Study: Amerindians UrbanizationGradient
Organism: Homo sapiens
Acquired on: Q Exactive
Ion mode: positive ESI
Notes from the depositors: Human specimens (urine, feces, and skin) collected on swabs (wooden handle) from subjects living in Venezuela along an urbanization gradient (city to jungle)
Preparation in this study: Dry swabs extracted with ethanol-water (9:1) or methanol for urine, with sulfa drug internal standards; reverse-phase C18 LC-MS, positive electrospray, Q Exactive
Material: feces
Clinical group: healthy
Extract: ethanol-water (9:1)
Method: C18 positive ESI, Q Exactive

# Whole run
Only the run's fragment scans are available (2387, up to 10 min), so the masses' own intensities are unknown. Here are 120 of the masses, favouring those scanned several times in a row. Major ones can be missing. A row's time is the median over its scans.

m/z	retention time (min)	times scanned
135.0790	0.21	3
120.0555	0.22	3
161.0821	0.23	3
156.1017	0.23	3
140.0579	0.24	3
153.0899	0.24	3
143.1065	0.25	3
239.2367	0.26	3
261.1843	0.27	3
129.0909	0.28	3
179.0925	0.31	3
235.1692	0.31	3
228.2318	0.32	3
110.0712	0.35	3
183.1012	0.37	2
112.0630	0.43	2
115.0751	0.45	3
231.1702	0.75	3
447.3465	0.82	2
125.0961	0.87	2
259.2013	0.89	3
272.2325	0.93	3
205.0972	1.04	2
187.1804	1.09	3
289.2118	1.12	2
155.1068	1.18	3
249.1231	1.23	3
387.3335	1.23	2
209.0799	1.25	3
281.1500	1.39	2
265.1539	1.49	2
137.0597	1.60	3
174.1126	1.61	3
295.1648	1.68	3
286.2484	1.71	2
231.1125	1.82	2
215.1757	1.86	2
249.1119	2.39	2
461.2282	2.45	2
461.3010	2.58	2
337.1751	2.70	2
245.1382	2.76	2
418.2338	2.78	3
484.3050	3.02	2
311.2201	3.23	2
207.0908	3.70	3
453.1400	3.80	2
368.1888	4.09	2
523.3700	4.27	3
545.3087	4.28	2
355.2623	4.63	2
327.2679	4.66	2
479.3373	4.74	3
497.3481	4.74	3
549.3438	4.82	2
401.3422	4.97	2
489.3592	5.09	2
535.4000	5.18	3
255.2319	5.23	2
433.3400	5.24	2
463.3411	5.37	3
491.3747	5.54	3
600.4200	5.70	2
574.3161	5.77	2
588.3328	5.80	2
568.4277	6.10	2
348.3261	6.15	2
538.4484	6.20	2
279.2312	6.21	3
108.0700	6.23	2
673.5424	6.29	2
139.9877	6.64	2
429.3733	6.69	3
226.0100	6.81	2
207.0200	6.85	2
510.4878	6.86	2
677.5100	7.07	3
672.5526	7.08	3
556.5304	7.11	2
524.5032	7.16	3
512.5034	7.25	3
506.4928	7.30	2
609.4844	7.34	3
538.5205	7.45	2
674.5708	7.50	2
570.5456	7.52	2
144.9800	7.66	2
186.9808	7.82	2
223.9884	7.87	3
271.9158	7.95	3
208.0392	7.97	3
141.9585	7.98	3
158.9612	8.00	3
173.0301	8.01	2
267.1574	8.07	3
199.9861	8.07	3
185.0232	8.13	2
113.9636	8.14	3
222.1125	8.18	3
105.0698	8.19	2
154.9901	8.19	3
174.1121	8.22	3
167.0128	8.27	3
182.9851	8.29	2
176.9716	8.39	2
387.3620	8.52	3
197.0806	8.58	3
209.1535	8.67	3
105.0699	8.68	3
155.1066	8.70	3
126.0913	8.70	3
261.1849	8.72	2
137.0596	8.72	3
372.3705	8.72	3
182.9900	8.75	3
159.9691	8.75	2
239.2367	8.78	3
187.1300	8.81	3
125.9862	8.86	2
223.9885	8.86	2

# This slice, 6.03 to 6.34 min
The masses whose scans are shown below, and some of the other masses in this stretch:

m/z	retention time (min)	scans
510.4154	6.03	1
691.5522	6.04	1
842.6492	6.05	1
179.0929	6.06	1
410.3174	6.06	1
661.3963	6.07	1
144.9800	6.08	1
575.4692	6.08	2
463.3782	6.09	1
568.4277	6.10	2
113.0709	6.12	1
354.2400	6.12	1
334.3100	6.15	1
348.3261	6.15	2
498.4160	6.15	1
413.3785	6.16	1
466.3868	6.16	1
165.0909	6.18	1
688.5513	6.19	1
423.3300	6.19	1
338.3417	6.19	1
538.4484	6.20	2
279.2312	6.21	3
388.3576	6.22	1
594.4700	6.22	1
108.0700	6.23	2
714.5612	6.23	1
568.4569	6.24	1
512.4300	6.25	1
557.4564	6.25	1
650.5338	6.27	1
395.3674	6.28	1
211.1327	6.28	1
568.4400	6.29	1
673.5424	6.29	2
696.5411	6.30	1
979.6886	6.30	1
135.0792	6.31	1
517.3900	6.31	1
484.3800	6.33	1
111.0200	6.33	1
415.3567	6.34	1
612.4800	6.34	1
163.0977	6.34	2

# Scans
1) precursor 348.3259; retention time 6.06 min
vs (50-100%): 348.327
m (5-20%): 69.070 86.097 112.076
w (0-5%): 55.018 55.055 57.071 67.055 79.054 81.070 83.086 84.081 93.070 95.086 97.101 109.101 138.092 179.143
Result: Composition C23H42NO+; not identified further. Estimated probability 1.00. Likely class: Piperidines.
Assigned peaks: m/z 55.018 C3H3O+; m/z 55.055 C4H7+; m/z 57.071 C4H9+; m/z 67.055 C5H7+; m/z 69.070 C5H9+; m/z 81.070 C6H9+; m/z 83.086 C6H11+; m/z 84.081 C5H10N+; m/z 86.097 C5H12N+; m/z 93.070 C7H9+; m/z 95.086 C7H11+; m/z 97.101 C7H13+; m/z 109.101 C8H13+; m/z 112.076 C6H10NO+; m/z 138.092 C8H12NO+; m/z 179.143 C12H19O+ loss of C11H23N; m/z 348.327 C23H42NO+ (precursor)

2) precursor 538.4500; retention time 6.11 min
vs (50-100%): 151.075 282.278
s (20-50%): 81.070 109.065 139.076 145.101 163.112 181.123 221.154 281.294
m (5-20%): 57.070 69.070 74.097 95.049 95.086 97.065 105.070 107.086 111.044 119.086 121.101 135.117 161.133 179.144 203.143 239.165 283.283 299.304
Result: Low-mass fragments fit 161.133 C12H17+, 145.101 C11H13+, 135.117 C10H15+, 119.086 C9H11+, 111.044 C6H7O2+, 107.086 C8H11+, 105.070 C8H9+, 97.065 C6H9O+, 95.086 C7H11+, 81.070 C6H9+, 74.097 C4H12N+, 69.070 C5H9+, 57.070 C4H9+.

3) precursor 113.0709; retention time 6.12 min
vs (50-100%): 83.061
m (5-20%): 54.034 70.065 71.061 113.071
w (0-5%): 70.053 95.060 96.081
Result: Likely formula C5H8N2O ([M+H]+, ion C5H9N2O+). Estimated probability 0.76.
Assigned peaks: m/z 54.034 C3H4N+ loss of C2H5NO; m/z 70.065 C4H8N+ loss of HNCO; m/z 71.061 C3H7N2+ loss of C2H2O; m/z 83.061 C4H7N2+ loss of CH2O; m/z 95.060 C5H7N2+ loss of H2O; m/z 113.071 C5H9N2O+ (precursor)

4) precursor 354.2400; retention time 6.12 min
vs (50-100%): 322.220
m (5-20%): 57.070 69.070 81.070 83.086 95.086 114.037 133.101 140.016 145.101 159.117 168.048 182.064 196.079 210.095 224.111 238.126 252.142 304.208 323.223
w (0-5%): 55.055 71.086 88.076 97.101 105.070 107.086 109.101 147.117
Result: Low-mass fragments fit 159.117 C12H15+, 145.101 C11H13+, 133.101 C10H13+, 95.086 C7H11+, 83.086 C6H11+, 81.070 C6H9+, 69.070 C5H9+, 57.070 C4H9+.

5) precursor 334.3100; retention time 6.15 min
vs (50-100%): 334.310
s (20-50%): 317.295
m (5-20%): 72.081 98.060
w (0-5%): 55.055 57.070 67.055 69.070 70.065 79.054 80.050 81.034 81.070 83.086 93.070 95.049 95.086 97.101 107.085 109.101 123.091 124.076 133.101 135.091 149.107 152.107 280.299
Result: Best ion formula, uncertain: C22H40NO+.

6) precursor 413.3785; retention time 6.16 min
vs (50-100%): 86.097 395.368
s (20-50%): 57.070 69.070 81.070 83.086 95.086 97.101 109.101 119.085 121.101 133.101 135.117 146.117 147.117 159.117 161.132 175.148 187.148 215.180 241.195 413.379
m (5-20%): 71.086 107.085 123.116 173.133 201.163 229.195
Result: Losses from the precursor: H2O to 395.368. Low-mass fragments fit 173.133 C13H17+, 161.132 C12H17+, 159.117 C12H15+, 147.117 C11H15+, 135.117 C10H15+, 133.101 C10H13+, 123.116 C9H15+, 119.085 C9H11+, 109.101 C8H13+, 107.085 C8H11+, 97.101 C7H13+, 95.086 C7H11+, 86.097 C5H12N+, 83.086 C6H11+, 81.070 C6H9+, 71.086 C5H11+, 69.070 C5H9+, 57.070 C4H9+. Possible markers: 86.097 (leucine or isoleucine immonium).

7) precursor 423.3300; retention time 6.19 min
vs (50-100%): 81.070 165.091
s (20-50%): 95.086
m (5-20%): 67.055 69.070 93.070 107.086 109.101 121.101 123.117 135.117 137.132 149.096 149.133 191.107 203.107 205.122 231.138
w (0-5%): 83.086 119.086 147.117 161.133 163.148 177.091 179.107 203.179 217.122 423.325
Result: Low-mass fragments fit 149.133 C11H17+, 137.132 C10H17+, 135.117 C10H15+, 123.117 C9H15+, 109.101 C8H13+, 107.086 C8H11+, 95.086 C7H11+, 93.070 C7H9+, 81.070 C6H9+, 69.070 C5H9+, 67.055 C5H7+. Candidate ion formulas, none certain: C22H47O7+, score 0.44.

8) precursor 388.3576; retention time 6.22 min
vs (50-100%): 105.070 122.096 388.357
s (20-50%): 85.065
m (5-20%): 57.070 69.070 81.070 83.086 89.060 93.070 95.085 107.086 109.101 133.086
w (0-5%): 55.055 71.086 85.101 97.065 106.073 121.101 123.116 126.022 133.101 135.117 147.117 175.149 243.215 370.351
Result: C26H45NO, [M+H]+: CCCCCCCCCCCCCCCCCC(=O)NCCc1ccccc1 or an isomer (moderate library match). Chain isomers are possible.
Assigned peaks: m/z 55.055 C4H7+; m/z 57.070 C4H9+; m/z 69.070 C5H9+; m/z 71.086 C5H11+; m/z 81.070 C6H9+; m/z 83.086 C6H11+; m/z 85.101 C6H13+; m/z 95.085 C7H11+; m/z 105.070 C8H9+; m/z 109.101 C8H13+; m/z 122.096 C8H12N+; m/z 388.357 C26H46NO+ (precursor)

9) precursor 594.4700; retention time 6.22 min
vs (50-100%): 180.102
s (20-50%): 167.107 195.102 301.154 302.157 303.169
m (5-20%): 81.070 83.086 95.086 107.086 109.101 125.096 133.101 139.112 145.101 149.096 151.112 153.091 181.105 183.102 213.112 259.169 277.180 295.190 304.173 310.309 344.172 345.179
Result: Low-mass fragments fit 145.101 C11H13+, 133.101 C10H13+, 109.101 C8H13+, 107.086 C8H11+, 95.086 C7H11+, 83.086 C6H11+, 81.070 C6H9+.

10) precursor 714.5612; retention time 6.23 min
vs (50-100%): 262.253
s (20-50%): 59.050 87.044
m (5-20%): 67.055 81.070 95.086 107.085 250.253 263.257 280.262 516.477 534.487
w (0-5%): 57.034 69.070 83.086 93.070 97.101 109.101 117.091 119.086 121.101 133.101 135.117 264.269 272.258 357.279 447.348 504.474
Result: Low-mass fragments fit 107.085 C8H11+, 95.086 C7H11+, 87.044 C4H7O2+, 81.070 C6H9+, 67.055 C5H7+, 59.050 C3H7O+.

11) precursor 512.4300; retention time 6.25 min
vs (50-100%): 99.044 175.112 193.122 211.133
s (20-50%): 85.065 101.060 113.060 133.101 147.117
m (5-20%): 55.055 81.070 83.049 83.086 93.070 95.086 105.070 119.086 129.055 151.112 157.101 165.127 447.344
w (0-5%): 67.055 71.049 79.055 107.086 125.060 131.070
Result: Likely formula C30H54O5 ([M+NH4]+, ion C30H58NO5+). Estimated probability 0.78.
Assigned peaks: m/z 55.055 C4H7+; m/z 67.055 C5H7+; m/z 71.049 C4H7O+; m/z 79.055 C6H7+; m/z 81.070 C6H9+; m/z 83.049 C5H7O+; m/z 83.086 C6H11+; m/z 85.065 C5H9O+; m/z 93.070 C7H9+; m/z 95.086 C7H11+; m/z 99.044 C5H7O2+; m/z 101.060 C5H9O2+; m/z 105.070 C8H9+; m/z 107.086 C8H11+; m/z 113.060 C6H9O2+; m/z 119.086 C9H11+; m/z 125.060 C7H9O2+; m/z 129.055 C6H9O3+; m/z 131.070 C6H11O3+; m/z 133.101 C10H13+; m/z 147.117 C11H15+; m/z 151.112 C10H15O+; m/z 157.101 C12H13+; m/z 165.127 C11H17O+; m/z 175.112 C12H15O+; m/z 193.122 C12H17O2+; m/z 211.133 C12H19O3+

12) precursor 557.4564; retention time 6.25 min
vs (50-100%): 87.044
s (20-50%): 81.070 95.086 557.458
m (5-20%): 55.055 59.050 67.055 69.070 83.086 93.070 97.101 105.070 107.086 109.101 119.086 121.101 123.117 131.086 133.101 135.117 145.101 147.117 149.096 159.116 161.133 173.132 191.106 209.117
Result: Best ion formula, uncertain: C36H61O4+. Estimated probability 0.73.
Assigned peaks: m/z 55.055 C4H7+; m/z 59.050 C3H7O+; m/z 67.055 C5H7+; m/z 69.070 C5H9+; m/z 81.070 C6H9+; m/z 83.086 C6H11+; m/z 87.044 C4H7O2+; m/z 93.070 C7H9+; m/z 95.086 C7H11+; m/z 97.101 C7H13+; m/z 105.070 C8H9+; m/z 107.086 C8H11+; m/z 109.101 C8H13+; m/z 119.086 C9H11+; m/z 123.117 C9H15+; m/z 131.086 C10H11+; m/z 133.101 C10H13+; m/z 135.117 C10H15+; m/z 145.101 C11H13+; m/z 147.117 C11H15+; m/z 149.096 C10H13O+; m/z 159.116 C12H15+; m/z 161.133 C12H17+; m/z 173.132 C13H17+; m/z 191.106 C12H15O2+; m/z 209.117 C12H17O3+; m/z 557.458 C36H61O4+ (precursor)

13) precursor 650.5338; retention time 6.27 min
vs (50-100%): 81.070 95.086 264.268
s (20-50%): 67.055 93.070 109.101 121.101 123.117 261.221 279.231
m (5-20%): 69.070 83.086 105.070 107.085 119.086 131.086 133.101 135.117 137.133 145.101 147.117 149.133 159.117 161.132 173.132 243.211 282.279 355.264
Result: Composition C37H73NNaO6+; not identified further. Another ion of the same compound would help confirm this. Estimated probability 0.94.
Assigned peaks: m/z 67.055 C5H7+; m/z 69.070 C5H9+; m/z 81.070 C6H9+; m/z 83.086 C6H11+; m/z 93.070 C7H9+; m/z 95.086 C7H11+; m/z 105.070 C8H9+; m/z 107.085 C8H11+; m/z 109.101 C8H13+; m/z 119.086 C9H11+; m/z 123.117 C9H15+; m/z 131.086 C10H11+; m/z 133.101 C10H13+; m/z 135.117 C10H15+; m/z 137.133 C10H17+; m/z 145.101 C11H13+; m/z 147.117 C11H15+; m/z 149.133 C11H17+; m/z 159.117 C12H15+; m/z 161.132 C12H17+; m/z 173.132 C13H17+; m/z 243.211 C18H27+; m/z 261.221 C18H29O+; m/z 264.268 C18H34N+; m/z 279.231 C18H31O2+; m/z 282.279 C18H36NO+; m/z 355.264 C24H35O2+

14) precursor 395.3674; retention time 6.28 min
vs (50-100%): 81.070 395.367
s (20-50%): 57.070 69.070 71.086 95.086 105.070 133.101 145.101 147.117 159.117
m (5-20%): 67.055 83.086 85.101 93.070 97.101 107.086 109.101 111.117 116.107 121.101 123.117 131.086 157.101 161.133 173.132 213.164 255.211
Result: Likely formula C29H50O2 ([M+H-2H2O]+, ion C29H47+). Estimated probability 0.86. Likely class: Steroids and steroid derivatives.
Assigned peaks: m/z 57.070 C4H9+; m/z 67.055 C5H7+; m/z 69.070 C5H9+; m/z 71.086 C5H11+; m/z 81.070 C6H9+; m/z 83.086 C6H11+; m/z 85.101 C6H13+; m/z 93.070 C7H9+; m/z 95.086 C7H11+; m/z 97.101 C7H13+; m/z 105.070 C8H9+; m/z 107.086 C8H11+; m/z 109.101 C8H13+; m/z 111.117 C8H15+; m/z 123.117 C9H15+; m/z 131.086 C10H11+; m/z 133.101 C10H13+; m/z 145.101 C11H13+; m/z 147.117 C11H15+; m/z 157.101 C12H13+; m/z 159.117 C12H15+; m/z 161.133 C12H17+; m/z 173.132 C13H17+; m/z 213.164 C16H21+ loss of C13H26; m/z 255.211 C19H27+ loss of C10H20; m/z 395.367 C29H47+ (precursor)

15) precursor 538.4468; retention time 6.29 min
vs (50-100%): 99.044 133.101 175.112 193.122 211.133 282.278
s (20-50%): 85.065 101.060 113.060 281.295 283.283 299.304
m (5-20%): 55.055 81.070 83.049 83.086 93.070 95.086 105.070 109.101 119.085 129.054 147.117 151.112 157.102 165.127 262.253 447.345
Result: Best ion formula, uncertain: C32H60NO5+. This scan alone may not settle the call. Estimated probability 0.84.
Assigned peaks: m/z 55.055 C4H7+; m/z 81.070 C6H9+; m/z 83.049 C5H7O+; m/z 83.086 C6H11+; m/z 85.065 C5H9O+; m/z 93.070 C7H9+; m/z 95.086 C7H11+; m/z 99.044 C5H7O2+; m/z 101.060 C5H9O2+; m/z 105.070 C8H9+; m/z 109.101 C8H13+; m/z 113.060 C6H9O2+; m/z 119.085 C9H11+; m/z 129.054 C6H9O3+; m/z 133.101 C10H13+; m/z 147.117 C11H15+; m/z 151.112 C10H15O+; m/z 157.102 C12H13+; m/z 165.127 C11H17O+; m/z 175.112 C12H15O+; m/z 193.122 C12H17O2+; m/z 211.133 C12H19O3+; m/z 262.253 C18H32N+; m/z 282.278 C18H36NO+

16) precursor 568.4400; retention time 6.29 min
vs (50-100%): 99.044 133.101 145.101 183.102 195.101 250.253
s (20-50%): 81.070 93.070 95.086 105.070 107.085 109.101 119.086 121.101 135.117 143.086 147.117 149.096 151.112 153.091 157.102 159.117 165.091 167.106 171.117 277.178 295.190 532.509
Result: Low-mass fragments fit 171.117 C13H15+, 159.117 C12H15+, 157.102 C12H13+, 147.117 C11H15+, 145.101 C11H13+, 143.086 C11H11+, 135.117 C10H15+, 133.101 C10H13+, 119.086 C9H11+, 109.101 C8H13+, 107.085 C8H11+, 105.070 C8H9+, 95.086 C7H11+, 93.070 C7H9+, 81.070 C6H9+. Candidate ion formulas, none certain: C29H62NO9+, score 0.34.

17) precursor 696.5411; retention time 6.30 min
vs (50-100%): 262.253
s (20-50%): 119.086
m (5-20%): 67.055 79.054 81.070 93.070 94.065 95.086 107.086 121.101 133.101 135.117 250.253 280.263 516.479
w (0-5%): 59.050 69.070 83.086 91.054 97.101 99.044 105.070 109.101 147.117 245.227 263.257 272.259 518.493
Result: Composition C40H74NO8+; not identified further. Estimated probability 1.00. Likely class: Sphingolipids.
Assigned peaks: m/z 59.050 C3H7O+; m/z 67.055 C5H7+; m/z 69.070 C5H9+; m/z 79.054 C6H7+; m/z 81.070 C6H9+; m/z 93.070 C7H9+; m/z 94.065 C6H8N+; m/z 95.086 C7H11+; m/z 97.101 C7H13+; m/z 105.070 C8H9+; m/z 107.086 C8H11+; m/z 109.101 C8H13+; m/z 119.086 C9H11+; m/z 133.101 C10H13+; m/z 135.117 C10H15+; m/z 245.227 C18H29+; m/z 250.253 C17H32N+; m/z 262.253 C18H32N+; m/z 272.259 C16H34NO2+; m/z 280.263 C18H34NO+; m/z 516.479 C34H62NO2+ loss of C6H12O6

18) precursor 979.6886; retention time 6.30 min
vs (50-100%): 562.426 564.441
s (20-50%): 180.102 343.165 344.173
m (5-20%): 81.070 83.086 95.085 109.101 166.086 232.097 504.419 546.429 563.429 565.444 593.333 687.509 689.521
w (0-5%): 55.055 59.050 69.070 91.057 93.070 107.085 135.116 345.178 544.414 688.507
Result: Low-mass fragments fit 109.101 C8H13+, 95.085 C7H11+, 83.086 C6H11+, 81.070 C6H9+.

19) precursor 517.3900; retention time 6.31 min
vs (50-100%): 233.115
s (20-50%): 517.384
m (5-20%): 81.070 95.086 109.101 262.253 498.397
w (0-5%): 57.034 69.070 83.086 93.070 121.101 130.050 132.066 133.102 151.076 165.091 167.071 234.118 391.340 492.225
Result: Best ion formula, uncertain: C30H54NaO5+. Estimated probability 0.60.
Assigned peaks: m/z 81.070 C6H9+; m/z 95.086 C7H11+; m/z 109.101 C8H13+; m/z 233.115 C12H18NaO3+; m/z 517.384 C30H54NaO5+ (precursor)

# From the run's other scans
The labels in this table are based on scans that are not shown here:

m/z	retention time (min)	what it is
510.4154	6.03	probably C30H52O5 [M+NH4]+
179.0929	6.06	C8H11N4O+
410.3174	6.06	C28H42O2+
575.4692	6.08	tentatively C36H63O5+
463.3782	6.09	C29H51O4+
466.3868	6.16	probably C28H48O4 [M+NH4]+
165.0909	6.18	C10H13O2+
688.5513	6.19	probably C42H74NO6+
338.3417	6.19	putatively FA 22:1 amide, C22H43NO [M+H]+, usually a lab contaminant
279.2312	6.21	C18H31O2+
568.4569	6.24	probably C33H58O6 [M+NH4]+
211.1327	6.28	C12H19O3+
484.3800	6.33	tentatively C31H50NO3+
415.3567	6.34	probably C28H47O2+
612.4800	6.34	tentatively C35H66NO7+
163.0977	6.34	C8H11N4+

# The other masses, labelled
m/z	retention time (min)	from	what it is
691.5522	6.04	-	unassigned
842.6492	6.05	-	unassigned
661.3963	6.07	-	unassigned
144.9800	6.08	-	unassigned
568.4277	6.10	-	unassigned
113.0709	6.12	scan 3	probably C5H8N2O [M+H]+
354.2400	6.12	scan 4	unassigned
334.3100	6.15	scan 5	tentatively C22H40NO+
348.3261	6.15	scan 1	C23H42NO+
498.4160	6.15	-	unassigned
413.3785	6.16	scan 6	unassigned
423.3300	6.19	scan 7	unassigned
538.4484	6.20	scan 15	tentatively C32H60NO5+
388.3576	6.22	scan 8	tentatively CCCCCCCCCCCCCCCCCC(=O)NCCc1ccccc1 or an isomer, C26H45NO [M+H]+
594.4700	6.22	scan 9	unassigned
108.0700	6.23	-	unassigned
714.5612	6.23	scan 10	unassigned
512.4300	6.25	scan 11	probably C30H54O5 [M+NH4]+
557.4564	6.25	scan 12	tentatively C36H61O4+
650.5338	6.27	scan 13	probably C37H73NNaO6+
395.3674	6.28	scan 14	probably C29H50O2 [M+H-2H2O]+
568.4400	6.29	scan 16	unassigned
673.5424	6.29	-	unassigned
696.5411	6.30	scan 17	C40H74NO8+
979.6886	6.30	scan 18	unassigned
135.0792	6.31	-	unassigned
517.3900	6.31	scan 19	tentatively C30H54NaO5+
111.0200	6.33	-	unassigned